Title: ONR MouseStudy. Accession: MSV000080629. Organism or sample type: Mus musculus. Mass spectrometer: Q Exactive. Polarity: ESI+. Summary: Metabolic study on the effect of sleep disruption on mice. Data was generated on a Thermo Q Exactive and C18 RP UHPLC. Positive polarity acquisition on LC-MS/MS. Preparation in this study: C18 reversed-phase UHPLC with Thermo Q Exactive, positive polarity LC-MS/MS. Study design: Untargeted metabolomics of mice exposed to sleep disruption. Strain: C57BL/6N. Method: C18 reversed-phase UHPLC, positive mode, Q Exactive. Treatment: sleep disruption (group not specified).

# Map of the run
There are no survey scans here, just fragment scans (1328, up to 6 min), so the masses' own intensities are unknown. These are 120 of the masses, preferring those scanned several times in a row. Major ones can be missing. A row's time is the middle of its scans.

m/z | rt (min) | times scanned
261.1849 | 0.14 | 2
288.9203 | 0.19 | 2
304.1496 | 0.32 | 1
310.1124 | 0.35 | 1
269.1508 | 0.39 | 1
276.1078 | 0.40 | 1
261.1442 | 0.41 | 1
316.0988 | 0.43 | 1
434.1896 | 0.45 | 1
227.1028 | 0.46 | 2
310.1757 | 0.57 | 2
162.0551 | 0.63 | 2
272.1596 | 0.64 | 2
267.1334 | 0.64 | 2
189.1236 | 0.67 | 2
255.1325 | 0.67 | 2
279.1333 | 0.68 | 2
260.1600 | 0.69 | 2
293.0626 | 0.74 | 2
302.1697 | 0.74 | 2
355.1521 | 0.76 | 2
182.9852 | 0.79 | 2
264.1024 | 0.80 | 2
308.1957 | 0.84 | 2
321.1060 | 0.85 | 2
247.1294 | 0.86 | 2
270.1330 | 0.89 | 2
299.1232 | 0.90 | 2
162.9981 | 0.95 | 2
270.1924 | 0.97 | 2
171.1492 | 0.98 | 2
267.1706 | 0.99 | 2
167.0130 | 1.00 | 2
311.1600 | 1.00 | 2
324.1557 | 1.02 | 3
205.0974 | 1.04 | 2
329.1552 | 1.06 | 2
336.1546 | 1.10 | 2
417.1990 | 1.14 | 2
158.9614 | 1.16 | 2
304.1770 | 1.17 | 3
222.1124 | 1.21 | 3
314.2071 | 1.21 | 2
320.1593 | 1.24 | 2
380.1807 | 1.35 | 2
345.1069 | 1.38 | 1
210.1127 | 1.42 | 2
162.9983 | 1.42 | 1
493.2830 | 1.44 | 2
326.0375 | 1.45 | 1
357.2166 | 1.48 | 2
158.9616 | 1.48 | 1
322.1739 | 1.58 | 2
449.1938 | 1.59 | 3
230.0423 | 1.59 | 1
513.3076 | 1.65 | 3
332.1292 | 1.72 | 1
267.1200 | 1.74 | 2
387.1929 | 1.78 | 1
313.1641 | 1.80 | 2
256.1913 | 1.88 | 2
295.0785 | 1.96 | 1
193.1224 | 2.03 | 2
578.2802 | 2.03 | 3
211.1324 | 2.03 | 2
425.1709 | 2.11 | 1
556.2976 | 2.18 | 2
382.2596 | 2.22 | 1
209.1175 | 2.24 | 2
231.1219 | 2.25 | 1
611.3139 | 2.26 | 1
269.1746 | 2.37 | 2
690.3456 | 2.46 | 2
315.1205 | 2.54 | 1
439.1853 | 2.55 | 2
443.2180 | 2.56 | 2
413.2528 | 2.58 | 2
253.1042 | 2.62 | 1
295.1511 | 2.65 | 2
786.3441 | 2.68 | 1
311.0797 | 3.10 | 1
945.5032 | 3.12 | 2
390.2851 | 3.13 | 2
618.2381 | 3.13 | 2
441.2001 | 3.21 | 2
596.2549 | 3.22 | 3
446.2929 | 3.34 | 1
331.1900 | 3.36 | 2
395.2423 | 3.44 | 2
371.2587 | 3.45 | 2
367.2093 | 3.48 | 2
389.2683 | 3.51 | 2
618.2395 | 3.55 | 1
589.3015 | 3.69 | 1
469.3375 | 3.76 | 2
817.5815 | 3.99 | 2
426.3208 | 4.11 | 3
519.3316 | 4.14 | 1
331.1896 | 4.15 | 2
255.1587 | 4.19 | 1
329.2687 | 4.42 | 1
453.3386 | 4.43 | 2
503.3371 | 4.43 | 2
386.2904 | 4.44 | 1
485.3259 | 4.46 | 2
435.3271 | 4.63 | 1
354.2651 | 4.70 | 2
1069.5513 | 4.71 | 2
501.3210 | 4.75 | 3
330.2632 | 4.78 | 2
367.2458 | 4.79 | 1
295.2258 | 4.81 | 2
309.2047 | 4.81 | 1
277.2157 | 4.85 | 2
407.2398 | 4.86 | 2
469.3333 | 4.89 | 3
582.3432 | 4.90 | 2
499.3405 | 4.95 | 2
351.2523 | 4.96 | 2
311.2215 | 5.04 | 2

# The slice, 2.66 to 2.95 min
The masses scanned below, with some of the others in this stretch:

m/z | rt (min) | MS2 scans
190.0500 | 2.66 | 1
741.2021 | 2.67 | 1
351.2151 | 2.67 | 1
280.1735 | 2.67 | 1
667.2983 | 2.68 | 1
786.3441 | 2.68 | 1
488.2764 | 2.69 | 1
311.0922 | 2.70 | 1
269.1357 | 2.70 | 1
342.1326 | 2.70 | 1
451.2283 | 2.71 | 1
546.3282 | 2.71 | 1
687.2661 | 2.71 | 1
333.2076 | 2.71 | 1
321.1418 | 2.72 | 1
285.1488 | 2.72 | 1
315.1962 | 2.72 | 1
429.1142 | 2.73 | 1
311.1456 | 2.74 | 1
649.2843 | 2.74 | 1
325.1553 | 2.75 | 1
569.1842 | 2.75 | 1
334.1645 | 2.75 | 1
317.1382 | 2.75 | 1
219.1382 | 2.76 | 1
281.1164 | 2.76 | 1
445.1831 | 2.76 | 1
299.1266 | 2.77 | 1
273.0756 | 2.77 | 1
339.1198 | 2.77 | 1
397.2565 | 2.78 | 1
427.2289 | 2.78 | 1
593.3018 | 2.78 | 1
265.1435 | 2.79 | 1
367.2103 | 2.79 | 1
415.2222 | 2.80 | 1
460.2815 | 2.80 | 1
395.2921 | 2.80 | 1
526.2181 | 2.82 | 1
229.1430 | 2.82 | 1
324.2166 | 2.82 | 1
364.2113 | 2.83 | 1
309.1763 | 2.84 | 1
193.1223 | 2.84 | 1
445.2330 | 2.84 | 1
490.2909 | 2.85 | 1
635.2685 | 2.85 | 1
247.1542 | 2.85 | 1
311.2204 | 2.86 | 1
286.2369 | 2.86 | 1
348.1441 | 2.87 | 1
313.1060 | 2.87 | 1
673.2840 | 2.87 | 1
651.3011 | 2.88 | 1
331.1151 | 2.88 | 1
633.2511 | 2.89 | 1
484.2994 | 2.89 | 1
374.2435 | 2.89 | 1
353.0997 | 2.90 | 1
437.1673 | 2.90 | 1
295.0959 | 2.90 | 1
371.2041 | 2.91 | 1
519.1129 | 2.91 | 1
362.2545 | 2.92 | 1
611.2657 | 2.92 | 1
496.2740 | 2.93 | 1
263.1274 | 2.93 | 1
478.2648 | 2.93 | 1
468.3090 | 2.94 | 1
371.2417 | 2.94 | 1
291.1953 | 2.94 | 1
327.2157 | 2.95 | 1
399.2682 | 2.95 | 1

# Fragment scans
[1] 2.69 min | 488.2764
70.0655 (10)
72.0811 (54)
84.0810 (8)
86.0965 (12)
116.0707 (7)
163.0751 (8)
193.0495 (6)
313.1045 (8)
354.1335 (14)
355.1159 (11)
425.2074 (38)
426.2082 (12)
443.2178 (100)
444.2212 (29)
Neutral losses: C2H7N to 443.2178. Low-mass fragments fit 116.0707 C5H10NO2+, 86.0965 C5H12N+, 84.0810 C5H10N+, 72.0811 C4H10N+, 70.0655 C4H8N+. No formula scored well. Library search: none.

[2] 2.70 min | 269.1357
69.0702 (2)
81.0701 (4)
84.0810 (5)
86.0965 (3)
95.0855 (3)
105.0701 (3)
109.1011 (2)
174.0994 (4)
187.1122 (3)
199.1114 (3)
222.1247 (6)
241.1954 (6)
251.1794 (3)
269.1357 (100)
Low-mass fragments fit 109.1011 C8H13+, 105.0701 C8H9+, 95.0855 C7H11+, 86.0965 C5H12N+, 84.0810 C5H10N+, 81.0701 C6H9+, 69.0702 C5H9+. No formula scored well. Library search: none.

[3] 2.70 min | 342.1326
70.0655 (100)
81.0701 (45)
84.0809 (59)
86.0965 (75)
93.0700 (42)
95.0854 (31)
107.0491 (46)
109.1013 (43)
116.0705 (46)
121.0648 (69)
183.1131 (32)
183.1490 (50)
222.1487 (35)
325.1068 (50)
C19H20NO5+; most likely C19H19NO5 as [M+H]+. No structure assigned. This scan alone may not settle the call.
Possible structures for C19H19NO5 [M+H]+ (probability):
  30% O=C1CC(c2ccc(O)cc2)Oc2cc(O)c(C3CCCN3)c(O)c21
  5% O=C1c2c(cc(O)c(C3CCCN3)c2O)OCC1c1ccc(O)cc1 (in silico)
  65% something else
Assigned peaks:
  m/z 325.1068 C19H17O5+ (loss of NH3)
  m/z 121.0648 C8H9O+
  m/z 116.0705 C5H10NO2+
  m/z 109.1013 C8H13+
  m/z 107.0491 C7H7O+
  m/z 95.0854 C7H11+
  m/z 93.0700 C7H9+
  m/z 86.0965 C5H12N+
  m/z 84.0809 C5H10N+
  m/z 81.0701 C6H9+
  m/z 70.0655 C4H8N+

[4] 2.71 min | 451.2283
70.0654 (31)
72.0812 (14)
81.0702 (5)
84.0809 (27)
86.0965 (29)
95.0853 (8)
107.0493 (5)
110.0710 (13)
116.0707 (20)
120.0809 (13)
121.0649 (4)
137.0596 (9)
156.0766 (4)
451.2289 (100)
Low-mass fragments fit 120.0809 C8H10N+, 116.0707 C5H10NO2+, 95.0853 C7H11+, 86.0965 C5H12N+, 84.0809 C5H10N+, 81.0702 C6H9+, 72.0812 C4H10N+, 70.0654 C4H8N+. No formula scored well. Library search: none.

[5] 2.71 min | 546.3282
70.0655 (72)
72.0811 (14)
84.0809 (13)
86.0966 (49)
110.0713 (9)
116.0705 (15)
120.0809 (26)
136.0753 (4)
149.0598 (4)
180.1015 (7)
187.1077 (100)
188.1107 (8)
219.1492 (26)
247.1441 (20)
Ion formula C28H44N5O6+; adduct and structure open.
Assigned peaks:
  m/z 247.1441 C14H19N2O2+
  m/z 219.1492 C13H19N2O+
  m/z 187.1077 C8H15N2O3+
  m/z 180.1015 C10H14NO2+
  m/z 149.0598 C9H9O2+
  m/z 136.0753 C8H10NO+
  m/z 120.0809 C8H10N+
  m/z 116.0705 C5H10NO2+
  m/z 110.0713 C5H8N3+
  m/z 86.0966 C5H12N+
  m/z 84.0809 C5H10N+
  m/z 72.0811 C4H10N+
  m/z 70.0655 C4H8N+

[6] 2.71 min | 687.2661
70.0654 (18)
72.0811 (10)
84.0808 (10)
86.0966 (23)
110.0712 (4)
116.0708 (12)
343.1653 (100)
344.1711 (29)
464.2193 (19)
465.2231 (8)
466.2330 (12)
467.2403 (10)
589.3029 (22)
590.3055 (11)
Best ion formula, uncertain: C34H40N4NaO10+. Another ion of the same compound would help confirm this.
Assigned peaks:
  m/z 116.0708 C5H10NO2+
  m/z 110.0712 C5H8N3+
  m/z 86.0966 C5H12N+
  m/z 84.0808 C5H10N+
  m/z 72.0811 C4H10N+
  m/z 70.0654 C4H8N+

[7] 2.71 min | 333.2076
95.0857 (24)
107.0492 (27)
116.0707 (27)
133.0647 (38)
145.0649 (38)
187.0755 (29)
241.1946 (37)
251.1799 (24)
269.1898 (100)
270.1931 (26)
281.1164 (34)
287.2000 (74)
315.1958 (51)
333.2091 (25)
Neutral losses: H2O to 315.1958. Low-mass fragments fit 116.0707 C5H10NO2+, 95.0857 C7H11+. No formula scored well. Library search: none.

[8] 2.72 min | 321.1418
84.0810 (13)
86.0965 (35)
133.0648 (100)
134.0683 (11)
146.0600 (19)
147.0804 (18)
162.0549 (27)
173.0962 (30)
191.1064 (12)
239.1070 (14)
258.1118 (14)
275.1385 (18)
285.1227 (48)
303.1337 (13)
Best ion formula, uncertain: C16H21N2O5+.
Assigned peaks:
  m/z 303.1337 C16H19N2O4+ (loss of H2O)
  m/z 285.1227 C16H17N2O3+ (loss of 2 H2O)
  m/z 275.1385 C15H19N2O3+ (loss of CH2O2)
  m/z 258.1118 C15H16NO3+ (loss of CH5NO2)
  m/z 191.1064 C12H15O2+
  m/z 173.0962 C12H13O+
  m/z 162.0549 C9H8NO2+
  m/z 147.0804 C10H11O+
  m/z 146.0600 C9H8NO+
  m/z 133.0648 C9H9O+
  m/z 86.0965 C5H12N+
  m/z 84.0810 C5H10N+

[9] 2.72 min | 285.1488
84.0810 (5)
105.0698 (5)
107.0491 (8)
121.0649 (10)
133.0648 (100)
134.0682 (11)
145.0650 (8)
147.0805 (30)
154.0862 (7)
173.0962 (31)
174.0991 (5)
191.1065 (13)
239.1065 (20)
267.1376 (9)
C18H21O3+; most likely C18H20O3 as [M+H]+. No structure assigned.
Possible structures (probability):
  7% CC1c2cc(CCCO)ccc2OC1c1ccc(O)cc1 as [M+H]+
  5% Enterodiol, OCC(Cc1cccc(O)c1)C(CO)Cc1cccc(O)c1 as [M+H-H2O]+
  88% something else
Assigned peaks:
  m/z 267.1376 C18H19O2+ (loss of H2O)
  m/z 239.1065 C16H15O2+ (loss of C2H6O)
  m/z 191.1065 C12H15O2+ (loss of C6H6O)
  m/z 173.0962 C12H13O+
  m/z 147.0805 C10H11O+
  m/z 145.0650 C10H9O+
  m/z 133.0648 C9H9O+
  m/z 121.0649 C8H9O+
  m/z 107.0491 C7H7O+
  m/z 105.0698 C8H9+

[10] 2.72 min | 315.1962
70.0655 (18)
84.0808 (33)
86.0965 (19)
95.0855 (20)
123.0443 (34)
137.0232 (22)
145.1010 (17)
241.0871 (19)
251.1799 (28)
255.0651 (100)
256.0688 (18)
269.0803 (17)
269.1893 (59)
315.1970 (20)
Neutral losses: CH2O2 to 269.1893, CH2O2 + H2O to 251.1799. Low-mass fragments fit 145.1010 C11H13+, 95.0855 C7H11+, 86.0965 C5H12N+, 84.0808 C5H10N+, 70.0655 C4H8N+. No formula scored well. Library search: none.

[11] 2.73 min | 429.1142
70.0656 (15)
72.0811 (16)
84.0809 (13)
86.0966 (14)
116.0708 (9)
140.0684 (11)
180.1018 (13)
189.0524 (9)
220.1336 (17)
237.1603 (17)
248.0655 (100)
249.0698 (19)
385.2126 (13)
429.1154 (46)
Low-mass fragments fit 116.0708 C5H10NO2+, 86.0966 C5H12N+, 84.0809 C5H10N+, 72.0811 C4H10N+, 70.0656 C4H8N+. No formula scored well. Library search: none.

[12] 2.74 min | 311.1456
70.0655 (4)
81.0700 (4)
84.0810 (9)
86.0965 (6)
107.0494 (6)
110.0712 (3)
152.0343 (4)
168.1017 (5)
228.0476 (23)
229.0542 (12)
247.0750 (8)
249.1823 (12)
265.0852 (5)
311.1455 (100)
Low-mass fragments fit 86.0965 C5H12N+, 84.0810 C5H10N+, 81.0700 C6H9+, 70.0655 C4H8N+. No formula scored well. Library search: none.

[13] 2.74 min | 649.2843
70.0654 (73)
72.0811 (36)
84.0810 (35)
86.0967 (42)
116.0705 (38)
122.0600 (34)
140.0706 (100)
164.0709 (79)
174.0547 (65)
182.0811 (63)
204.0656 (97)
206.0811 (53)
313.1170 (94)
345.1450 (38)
Low-mass fragments fit 116.0705 C5H10NO2+, 86.0967 C5H12N+, 84.0810 C5H10N+, 72.0811 C4H10N+, 70.0654 C4H8N+. No formula scored well. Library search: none.

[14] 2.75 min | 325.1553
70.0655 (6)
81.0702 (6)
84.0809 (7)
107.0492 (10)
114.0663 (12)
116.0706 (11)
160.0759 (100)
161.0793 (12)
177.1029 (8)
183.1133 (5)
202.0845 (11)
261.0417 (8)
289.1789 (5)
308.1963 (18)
Low-mass fragments fit 116.0706 C5H10NO2+, 84.0809 C5H10N+, 81.0702 C6H9+, 70.0655 C4H8N+. No formula scored well. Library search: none.

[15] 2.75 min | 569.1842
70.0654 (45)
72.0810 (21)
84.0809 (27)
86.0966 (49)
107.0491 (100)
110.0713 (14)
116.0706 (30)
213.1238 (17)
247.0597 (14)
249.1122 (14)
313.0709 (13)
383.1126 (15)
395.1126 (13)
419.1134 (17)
Low-mass fragments fit 116.0706 C5H10NO2+, 86.0966 C5H12N+, 84.0809 C5H10N+, 72.0810 C4H10N+, 70.0654 C4H8N+. No formula scored well. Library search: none.

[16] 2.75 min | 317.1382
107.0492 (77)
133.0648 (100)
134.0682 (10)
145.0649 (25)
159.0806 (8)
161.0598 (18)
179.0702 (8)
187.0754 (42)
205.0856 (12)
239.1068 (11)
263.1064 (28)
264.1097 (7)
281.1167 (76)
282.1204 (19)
C18H21O5+; most likely C18H20O5 as [M+H]+. No structure assigned.
Assigned peaks:
  m/z 281.1167 C18H17O3+ (loss of 2 H2O)
  m/z 263.1064 C18H15O2+ (loss of 3 H2O)
  m/z 239.1068 C16H15O2+ (loss of C2H6O3)
  m/z 205.0856 C12H13O3+
  m/z 187.0754 C12H11O2+
  m/z 179.0702 C10H11O3+
  m/z 161.0598 C10H9O2+
  m/z 159.0806 C11H11O+
  m/z 145.0649 C10H9O+
  m/z 133.0648 C9H9O+
  m/z 107.0492 C7H7O+

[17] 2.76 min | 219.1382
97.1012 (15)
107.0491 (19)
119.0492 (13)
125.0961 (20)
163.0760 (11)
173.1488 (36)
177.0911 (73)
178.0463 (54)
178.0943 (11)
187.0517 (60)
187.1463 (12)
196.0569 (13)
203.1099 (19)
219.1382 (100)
Neutral losses: C3H6 to 177.0911, C4H8 to 163.0760. Low-mass fragments fit 97.1012 C7H13+. No formula scored well. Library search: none.

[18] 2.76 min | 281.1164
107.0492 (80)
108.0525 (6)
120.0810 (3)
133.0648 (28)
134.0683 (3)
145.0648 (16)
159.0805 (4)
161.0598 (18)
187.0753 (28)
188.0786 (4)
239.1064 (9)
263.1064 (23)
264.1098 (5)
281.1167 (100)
Elutes with scan 16, and the two masses fit one molecule, C18H20O5, as [M+H]+ there and [M+H-2H2O]+ here. The ion is then C18H17O3+.
Possible structures (probability):
  24% Enterolactone, O=C1OCC(Cc2cccc(O)c2)C1Cc1cccc(O)c1 as [M+H-H2O]+
  9% O=CC(=Cc1ccc(O)cc1)CC=Cc1ccc(O)cc1 as [M+H]+
  67% something else
Assigned peaks:
  m/z 281.1167 C18H17O3+ precursor
  m/z 263.1064 C18H15O2+ (loss of H2O)
  m/z 239.1064 C16H15O2+ (loss of C2H2O)
  m/z 187.0753 C12H11O2+ (loss of C6H6O)
  m/z 161.0598 C10H9O2+
  m/z 159.0805 C11H11O+
  m/z 145.0648 C10H9O+
  m/z 133.0648 C9H9O+
  m/z 107.0492 C7H7O+

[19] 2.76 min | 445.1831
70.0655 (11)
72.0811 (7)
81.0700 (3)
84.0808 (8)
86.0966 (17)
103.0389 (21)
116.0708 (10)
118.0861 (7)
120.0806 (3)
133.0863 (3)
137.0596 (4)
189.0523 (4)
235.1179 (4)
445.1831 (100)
Low-mass fragments fit 120.0806 C8H10N+, 118.0861 C5H12NO2+, 116.0708 C5H10NO2+, 103.0389 C4H7O3+, 86.0966 C5H12N+, 84.0808 C5H10N+, 81.0700 C6H9+, 72.0811 C4H10N+, 70.0655 C4H8N+. No formula scored well. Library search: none.

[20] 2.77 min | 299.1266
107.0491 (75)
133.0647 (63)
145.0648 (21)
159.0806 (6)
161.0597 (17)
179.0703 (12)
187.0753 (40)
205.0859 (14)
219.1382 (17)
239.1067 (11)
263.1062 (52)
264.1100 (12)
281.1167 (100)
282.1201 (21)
Elutes with scan 16, and together they fit one molecule, C18H20O5, as [M+H]+ there and [M+H-H2O]+ here. Without that clue: [M+H]+ of C18H18O4. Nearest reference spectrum Enterolactone, O=C1OCC(Cc2cccc(O)c2)C1Cc1cccc(O)c1; the fit is partial, so an isomer is as likely. Class: Furanoid lignans.
Assigned peaks:
  m/z 281.1167 C18H17O3+ (loss of H2O)
  m/z 263.1062 C18H15O2+ (loss of 2 H2O)
  m/z 239.1067 C16H15O2+ (loss of C2H4O2)
  m/z 205.0859 C12H13O3+ (loss of C6H6O)
  m/z 187.0753 C12H11O2+
  m/z 179.0703 C10H11O3+
  m/z 161.0597 C10H9O2+
  m/z 159.0806 C11H11O+
  m/z 145.0648 C10H9O+
  m/z 133.0647 C9H9O+
  m/z 107.0491 C7H7O+

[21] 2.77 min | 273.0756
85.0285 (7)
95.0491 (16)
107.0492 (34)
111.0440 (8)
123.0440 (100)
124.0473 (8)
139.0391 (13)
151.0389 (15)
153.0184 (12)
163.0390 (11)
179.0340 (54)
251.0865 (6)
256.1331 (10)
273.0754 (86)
[M+H]+ of C15H12O5; a weak lead is BIDD:ER0071, O=C1c2c(O)cc(O)cc2OCC1c1ccc(O)cc1 or something close to it. Likely class: Isoflavonoids.
Possible structures for C15H12O5 [M+H]+ (probability):
  27% BIDD:ER0071, O=C1c2c(O)cc(O)cc2OCC1c1ccc(O)cc1
  23% 6-Hydroxydihydrodaidzein, O=C1c2cc(O)c(O)cc2OCC1c1ccc(O)cc1
  7% 7,8-dihydroxy-3-(4-hydroxyphenyl)-3,4-dihydrochromen-2-one, O=C1Oc2c(ccc(O)c2O)CC1c1ccc(O)cc1
  5% 8-Hydroxydihydrodaidzein, O=C1c2ccc(O)c(O)c2OCC1c1ccc(O)cc1
  38% something else
Assigned peaks:
  m/z 273.0754 C15H13O5+ precursor
  m/z 179.0340 C9H7O4+ (loss of C6H6O)
  m/z 163.0390 C9H7O3+
  m/z 153.0184 C7H5O4+
  m/z 151.0389 C8H7O3+
  m/z 139.0391 C7H7O3+
  m/z 123.0440 C7H7O2+
  m/z 111.0440 C6H7O2+
  m/z 107.0492 C7H7O+
  m/z 95.0491 C6H7O+
  m/z 85.0285 C4H5O2+

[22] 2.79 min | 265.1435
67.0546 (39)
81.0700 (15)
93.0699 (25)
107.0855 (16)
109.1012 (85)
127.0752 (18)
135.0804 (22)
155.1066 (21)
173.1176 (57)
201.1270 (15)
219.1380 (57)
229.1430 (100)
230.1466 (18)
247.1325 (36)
The ion is best explained as C15H21O4+.
Assigned peaks:
  m/z 247.1325 C15H19O3+ (loss of H2O)
  m/z 219.1380 C14H19O2+ (loss of CH2O2)
  m/z 201.1270 C14H17O+ (loss of CH2O2 + H2O)
  m/z 173.1176 C9H17O3+ (loss of C6H4O)
  m/z 155.1066 C9H15O2+
  m/z 135.0804 C9H11O+
  m/z 127.0752 C7H11O2+
  m/z 109.1012 C8H13+
  m/z 107.0855 C8H11+
  m/z 93.0699 C7H9+
  m/z 81.0700 C6H9+
  m/z 67.0546 C5H7+

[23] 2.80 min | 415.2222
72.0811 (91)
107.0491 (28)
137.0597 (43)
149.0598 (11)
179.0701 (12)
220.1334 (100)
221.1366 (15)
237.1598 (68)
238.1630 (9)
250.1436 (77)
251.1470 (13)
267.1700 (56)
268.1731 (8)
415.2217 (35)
C23H31N2O5+; most likely C23H30N2O5 as [M+H]+. No structure assigned. Likely class: Phenols.
Possible structures for C23H30N2O5 [M+H]+ (probability):
  21% COc1cc(CCC(=O)NCCCCNC(=O)CCc2ccc(O)cc2)ccc1O (in silico)
  79% something else
Assigned peaks:
  m/z 415.2217 C23H31N2O5+ precursor
  m/z 267.1700 C14H23N2O3+
  m/z 250.1436 C14H20NO3+
  m/z 237.1598 C13H21N2O2+
  m/z 220.1334 C13H18NO2+
  m/z 179.0701 C10H11O3+
  m/z 149.0598 C9H9O2+
  m/z 137.0597 C8H9O2+
  m/z 107.0491 C7H7O+
  m/z 72.0811 C4H10N+

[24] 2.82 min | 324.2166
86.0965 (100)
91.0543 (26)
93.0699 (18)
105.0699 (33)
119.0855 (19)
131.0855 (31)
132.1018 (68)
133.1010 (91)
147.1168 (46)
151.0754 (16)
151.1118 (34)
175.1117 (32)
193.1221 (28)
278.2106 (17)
[M+H]+ of C18H29NO4: JA-L-Ile, CCC=CCC1C(=O)CCC1CC(=O)NC(C(=O)O)C(C)CC, or an isomer much like it. Likely class: Carboxylic acids and derivatives.
Assigned peaks:
  m/z 278.2106 C17H28NO2+ (loss of CH2O2)
  m/z 193.1221 C12H17O2+
  m/z 175.1117 C12H15O+
  m/z 151.1118 C10H15O+
  m/z 151.0754 C9H11O2+
  m/z 147.1168 C11H15+
  m/z 133.1010 C10H13+
  m/z 132.1018 C6H14NO2+
  m/z 131.0855 C10H11+
  m/z 119.0855 C9H11+
  m/z 105.0699 C8H9+
  m/z 93.0699 C7H9+
  m/z 91.0543 C7H7+
  m/z 86.0965 C5H12N+

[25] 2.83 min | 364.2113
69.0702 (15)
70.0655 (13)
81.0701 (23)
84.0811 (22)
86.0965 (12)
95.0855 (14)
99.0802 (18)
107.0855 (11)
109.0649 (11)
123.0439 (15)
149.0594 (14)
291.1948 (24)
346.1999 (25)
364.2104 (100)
C20H30NO5+; most likely C20H29NO5 as [M+H]+. No structure assigned.
Assigned peaks:
  m/z 364.2104 C20H30NO5+ precursor
  m/z 346.1999 C20H28NO4+ (loss of H2O)
  m/z 291.1948 C18H27O3+ (loss of C2H3NO2)
  m/z 149.0594 C9H9O2+
  m/z 123.0439 C7H7O2+
  m/z 109.0649 C7H9O+
  m/z 107.0855 C8H11+
  m/z 99.0802 C6H11O+
  m/z 95.0855 C7H11+
  m/z 86.0965 C5H12N+
  m/z 84.0811 C5H10N+
  m/z 81.0701 C6H9+
  m/z 70.0655 C4H8N+
  m/z 69.0702 C5H9+

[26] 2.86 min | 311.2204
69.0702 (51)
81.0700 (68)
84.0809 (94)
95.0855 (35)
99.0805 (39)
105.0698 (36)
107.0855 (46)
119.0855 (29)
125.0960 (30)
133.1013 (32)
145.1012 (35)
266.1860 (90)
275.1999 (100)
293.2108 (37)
Neutral losses: H2O to 293.2108, 2 H2O to 275.1999. Low-mass fragments fit 133.1013 C10H13+, 119.0855 C9H11+, 107.0855 C8H11+, 105.0698 C8H9+, 95.0855 C7H11+, 84.0809 C5H10N+, 81.0700 C6H9+, 69.0702 C5H9+. No formula scored well. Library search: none.

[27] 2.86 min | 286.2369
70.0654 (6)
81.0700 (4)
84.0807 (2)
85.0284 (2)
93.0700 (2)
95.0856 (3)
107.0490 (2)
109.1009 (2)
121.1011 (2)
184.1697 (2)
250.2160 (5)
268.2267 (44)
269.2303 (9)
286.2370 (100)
C16H32NO3+; most likely C16H31NO3 as [M+H]+. No structure assigned.
Possible structures for C16H31NO3 [M+H]+ (probability):
  13% CC1NC(CCCCCCCCCC(=O)O)CCC1O (in silico)
  87% something else
Assigned peaks:
  m/z 286.2370 C16H32NO3+ precursor
  m/z 268.2267 C16H30NO2+ (loss of H2O)
  m/z 250.2160 C16H28NO+ (loss of 2 H2O)
  m/z 184.1697 C11H22NO+
  m/z 121.1011 C9H13+
  m/z 109.1009 C8H13+
  m/z 107.0490 C7H7O+
  m/z 95.0856 C7H11+
  m/z 93.0700 C7H9+
  m/z 85.0284 C4H5O2+
  m/z 84.0807 C5H10N+
  m/z 81.0700 C6H9+
  m/z 70.0654 C4H8N+

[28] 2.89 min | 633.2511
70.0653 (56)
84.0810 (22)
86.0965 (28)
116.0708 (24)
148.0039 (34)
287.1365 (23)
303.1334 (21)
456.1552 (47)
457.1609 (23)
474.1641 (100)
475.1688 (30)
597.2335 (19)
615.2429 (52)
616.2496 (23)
C33H37N4O9+; most likely C33H36N4O9 as [M+H]+. No structure assigned.
Assigned peaks:
  m/z 616.2496 C33H36N4O8+•
  m/z 615.2429 C33H35N4O8+ (loss of H2O)
  m/z 597.2335 C33H33N4O7+ (loss of 2 H2O)
  m/z 474.1641 C26H24N3O6+
  m/z 456.1552 C26H22N3O5+
  m/z 303.1334 C16H19N2O4+
  m/z 116.0708 C5H10NO2+
  m/z 86.0965 C5H12N+
  m/z 84.0810 C5H10N+
  m/z 70.0653 C4H8N+

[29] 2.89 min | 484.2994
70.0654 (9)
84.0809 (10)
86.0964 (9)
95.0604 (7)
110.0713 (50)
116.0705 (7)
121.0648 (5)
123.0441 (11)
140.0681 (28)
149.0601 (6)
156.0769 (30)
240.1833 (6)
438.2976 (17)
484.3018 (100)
C24H42N3O7+; most likely C24H41N3O7 as [M+H]+. No structure assigned. This scan alone may not settle the call.
Assigned peaks:
  m/z 484.3018 C24H42N3O7+ precursor
  m/z 438.2976 C23H40N3O5+ (loss of CH2O2)
  m/z 156.0769 C6H10N3O2+
  m/z 149.0601 C9H9O2+
  m/z 123.0441 C7H7O2+
  m/z 121.0648 C8H9O+
  m/z 116.0705 C5H10NO2+
  m/z 110.0713 C5H8N3+
  m/z 95.0604 C5H7N2+
  m/z 86.0964 C5H12N+
  m/z 84.0809 C5H10N+
  m/z 70.0654 C4H8N+

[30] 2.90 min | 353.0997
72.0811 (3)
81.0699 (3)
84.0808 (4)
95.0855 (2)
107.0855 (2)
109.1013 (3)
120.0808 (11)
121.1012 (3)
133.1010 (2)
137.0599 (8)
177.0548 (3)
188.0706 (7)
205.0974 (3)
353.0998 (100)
Low-mass fragments fit 133.1010 C10H13+, 121.1012 C9H13+, 120.0808 C8H10N+, 109.1013 C8H13+, 107.0855 C8H11+, 95.0855 C7H11+, 84.0808 C5H10N+, 81.0699 C6H9+, 72.0811 C4H10N+. No formula scored well. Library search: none.

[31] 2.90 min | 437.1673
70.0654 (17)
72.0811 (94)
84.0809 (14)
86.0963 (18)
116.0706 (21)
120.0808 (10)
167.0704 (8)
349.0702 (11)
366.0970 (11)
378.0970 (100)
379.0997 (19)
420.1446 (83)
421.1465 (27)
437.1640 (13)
Best ion formula, uncertain: C24H25N2O6+. This scan alone may not settle the call.
Assigned peaks:
  m/z 420.1446 C24H22NO6+ (loss of NH3)
  m/z 378.0970 C21H16NO6+ (loss of C3H9N)
  m/z 366.0970 C20H16NO6+ (loss of C4H9N)
  m/z 349.0702 C20H13O6+ (loss of C4H12N2)
  m/z 167.0704 C9H11O3+
  m/z 120.0808 C8H10N+
  m/z 116.0706 C5H10NO2+
  m/z 86.0963 C5H12N+
  m/z 84.0809 C5H10N+
  m/z 72.0811 C4H10N+
  m/z 70.0654 C4H8N+

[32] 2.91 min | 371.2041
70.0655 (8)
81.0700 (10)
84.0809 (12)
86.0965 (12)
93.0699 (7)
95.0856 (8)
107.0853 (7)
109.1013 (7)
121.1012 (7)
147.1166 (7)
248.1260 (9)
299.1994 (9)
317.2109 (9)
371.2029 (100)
Low-mass fragments fit 147.1166 C11H15+, 121.1012 C9H13+, 109.1013 C8H13+, 107.0853 C8H11+, 95.0856 C7H11+, 93.0699 C7H9+, 86.0965 C5H12N+, 84.0809 C5H10N+, 81.0700 C6H9+, 70.0655 C4H8N+. No formula scored well. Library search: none.

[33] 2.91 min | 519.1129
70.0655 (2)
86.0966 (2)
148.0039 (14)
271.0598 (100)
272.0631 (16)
Ion formula C24H23O13+; adduct and structure open.
Possible structures (probability):
  10% Pelargonidin 3-O-(6-O-malonyl-glucoside), O=C(O)CC(=O)OCC1OC(Oc2cc3c(O)cc(O)cc3[o+]c2-c2ccc(O)cc2)C(O)C(O)C1O as [M]+
  3% O=C(O)CC(=O)OCC1OC(Oc2cc(O)c3c(=O)cc(-c4ccc(O)cc4)oc3c2)C(O)C(O)C1O as [M+H]+
  87% something else
Assigned peaks:
  m/z 271.0598 C15H11O5+

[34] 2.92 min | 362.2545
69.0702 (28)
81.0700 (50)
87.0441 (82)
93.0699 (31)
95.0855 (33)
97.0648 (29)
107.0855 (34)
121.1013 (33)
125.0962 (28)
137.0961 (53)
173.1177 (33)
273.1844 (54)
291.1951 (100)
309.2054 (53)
C18H36NO6+; most likely C18H32O6 as [M+NH4]+. No structure assigned.
Possible structures for C18H32O6 [M+NH4]+ (probability):
  13% delta14-10-PhytoF, CCC(O)C=CC1OC(C(O)CCCCCCCC(=O)O)CC1O
  9% delta14-9-PhytoF, CCC(O)C=CC(O)C1CC(O)C(CCCCCCCC(=O)O)O1
  4% delta10-13-PhytoF, CCC1OC(C(O)C=CC(O)CCCCCCCC(=O)O)CC1O
  4% FA 18:2+4O, CCC(O)C1CC(O)C(C=CC(O)CCCCCCCC(=O)O)O1
  70% something else
Assigned peaks:
  m/z 309.2054 C18H29O4+ (loss of 2 H2O + NH3)
  m/z 291.1951 C18H27O3+
  m/z 273.1844 C18H25O2+
  m/z 173.1177 C9H17O3+
  m/z 137.0961 C9H13O+
  m/z 125.0962 C8H13O+
  m/z 121.1013 C9H13+
  m/z 107.0855 C8H11+
  m/z 97.0648 C6H9O+
  m/z 95.0855 C7H11+
  m/z 93.0699 C7H9+
  m/z 87.0441 C4H7O2+
  m/z 81.0700 C6H9+
  m/z 69.0702 C5H9+

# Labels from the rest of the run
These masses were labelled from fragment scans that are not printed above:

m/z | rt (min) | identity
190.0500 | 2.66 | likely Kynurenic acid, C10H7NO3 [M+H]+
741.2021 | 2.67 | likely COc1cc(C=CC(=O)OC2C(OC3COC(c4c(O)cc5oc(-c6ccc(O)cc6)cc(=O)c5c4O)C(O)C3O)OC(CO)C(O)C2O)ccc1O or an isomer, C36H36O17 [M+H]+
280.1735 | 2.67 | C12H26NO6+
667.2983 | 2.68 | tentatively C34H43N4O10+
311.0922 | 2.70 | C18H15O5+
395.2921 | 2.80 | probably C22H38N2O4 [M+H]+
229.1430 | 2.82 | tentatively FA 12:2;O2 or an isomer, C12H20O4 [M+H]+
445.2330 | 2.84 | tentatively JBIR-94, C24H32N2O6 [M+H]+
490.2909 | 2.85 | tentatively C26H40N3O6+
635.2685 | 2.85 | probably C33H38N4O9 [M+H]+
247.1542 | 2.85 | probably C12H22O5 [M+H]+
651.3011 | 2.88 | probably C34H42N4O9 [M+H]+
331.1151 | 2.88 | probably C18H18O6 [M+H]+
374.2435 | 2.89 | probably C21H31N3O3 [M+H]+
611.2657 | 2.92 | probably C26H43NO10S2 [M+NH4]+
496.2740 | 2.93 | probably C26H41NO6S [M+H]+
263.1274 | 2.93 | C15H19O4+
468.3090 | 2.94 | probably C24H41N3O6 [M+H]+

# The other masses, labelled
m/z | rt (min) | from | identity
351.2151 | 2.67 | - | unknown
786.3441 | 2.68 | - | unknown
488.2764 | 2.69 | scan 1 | unknown
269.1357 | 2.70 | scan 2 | unknown
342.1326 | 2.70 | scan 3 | probably C19H19NO5 [M+H]+
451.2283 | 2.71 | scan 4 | unknown
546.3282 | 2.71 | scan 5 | C28H44N5O6+
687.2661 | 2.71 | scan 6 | tentatively C34H40N4NaO10+
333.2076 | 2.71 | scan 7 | unknown
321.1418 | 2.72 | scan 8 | tentatively C16H21N2O5+
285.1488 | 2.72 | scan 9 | probably C18H20O3 [M+H]+
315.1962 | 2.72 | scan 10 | unknown
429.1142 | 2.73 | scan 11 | unknown
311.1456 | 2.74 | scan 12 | unknown
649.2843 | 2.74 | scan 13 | unknown
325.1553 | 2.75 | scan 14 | unknown
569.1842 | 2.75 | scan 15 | unknown
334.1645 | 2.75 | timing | probably [M+NH4]+ of the molecule that gives 317.1382 (C18H20O5)
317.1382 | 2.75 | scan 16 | probably C18H20O5 [M+H]+
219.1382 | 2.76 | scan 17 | unknown
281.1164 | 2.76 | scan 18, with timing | probably [M+H-H2O]+ of the molecule that gives 299.1266 (tentatively Enterolactone or an isomer)
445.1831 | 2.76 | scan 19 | unknown
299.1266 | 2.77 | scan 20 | tentatively Enterolactone or an isomer, C18H18O4 [M+H]+
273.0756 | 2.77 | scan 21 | tentatively BIDD:ER0071 or an isomer, C15H12O5 [M+H]+
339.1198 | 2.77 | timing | probably [M+Na]+ of the molecule that gives 317.1382 (C18H20O5)
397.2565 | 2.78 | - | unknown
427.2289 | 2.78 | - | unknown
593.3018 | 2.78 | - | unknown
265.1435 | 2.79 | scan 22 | C15H21O4+
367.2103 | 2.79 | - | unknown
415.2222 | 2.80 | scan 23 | probably C23H30N2O5 [M+H]+
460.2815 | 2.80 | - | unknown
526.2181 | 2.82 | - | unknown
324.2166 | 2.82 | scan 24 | JA-L-Ile or an isomer, C18H29NO4 [M+H]+
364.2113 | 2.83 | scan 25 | probably C20H29NO5 [M+H]+
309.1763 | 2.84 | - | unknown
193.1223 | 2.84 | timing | probably [M+H-2H2O]+ of the molecule that gives 229.1430 (tentatively FA 12:2;O2 or an isomer)
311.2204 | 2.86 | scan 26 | unknown
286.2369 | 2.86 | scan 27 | probably C16H31NO3 [M+H]+
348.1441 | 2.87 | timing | probably [M+NH4]+ of the molecule that gives 331.1151 (C18H18O6)
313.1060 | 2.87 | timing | probably [M+H-H2O]+ of the molecule that gives 331.1151 (C18H18O6)
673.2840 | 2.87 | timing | probably [M+Na]+ of the molecule that gives 651.3011 (C34H42N4O9)
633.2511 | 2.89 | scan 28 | probably C33H36N4O9 [M+H]+
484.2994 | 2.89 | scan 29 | probably C24H41N3O7 [M+H]+
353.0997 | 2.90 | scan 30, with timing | probably [M+Na]+ of the molecule that gives 331.1151 (C18H18O6)
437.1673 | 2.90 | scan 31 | tentatively C24H25N2O6+
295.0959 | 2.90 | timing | probably [M+H-2H2O]+ of the molecule that gives 331.1151 (C18H18O6)
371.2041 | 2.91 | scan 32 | unknown
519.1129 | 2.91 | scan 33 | C24H23O13+
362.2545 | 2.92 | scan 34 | probably C18H32O6 [M+NH4]+
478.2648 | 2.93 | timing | probably [M+H-H2O]+ of the molecule that gives 496.2740 (C26H41NO6S)
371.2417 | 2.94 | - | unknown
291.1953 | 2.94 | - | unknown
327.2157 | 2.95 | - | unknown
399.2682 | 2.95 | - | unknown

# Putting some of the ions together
- At 2.75 min, 3 masses probably come from one molecule, C18H20O5: 317.1382 [M+H]+, 339.1198 [M+Na]+ and 334.1645 [M+NH4]+.
- At 2.77 min, 2 masses probably come from one molecule, tentatively Enterolactone or an isomer (C18H18O4): 299.1266 [M+H]+ and 281.1164 [M+H-H2O]+.
- At 2.82 min, 2 masses probably come from one molecule, tentatively FA 12:2;O2 or an isomer (C12H20O4): 229.1430 [M+H]+ and 193.1223 [M+H-2H2O]+.
- At 2.88 min, 2 masses probably come from one molecule, C34H42N4O9: 651.3011 [M+H]+ and 673.2840 [M+Na]+.
- At 2.88 min, 5 masses probably come from one molecule, C18H18O6: 331.1151 [M+H]+, 353.0997 [M+Na]+, 348.1441 [M+NH4]+, 313.1060 [M+H-H2O]+ and 295.0959 [M+H-2H2O]+.
- At 2.93 min, 2 masses probably come from one molecule, C26H41NO6S: 496.2740 [M+H]+ and 478.2648 [M+H-H2O]+.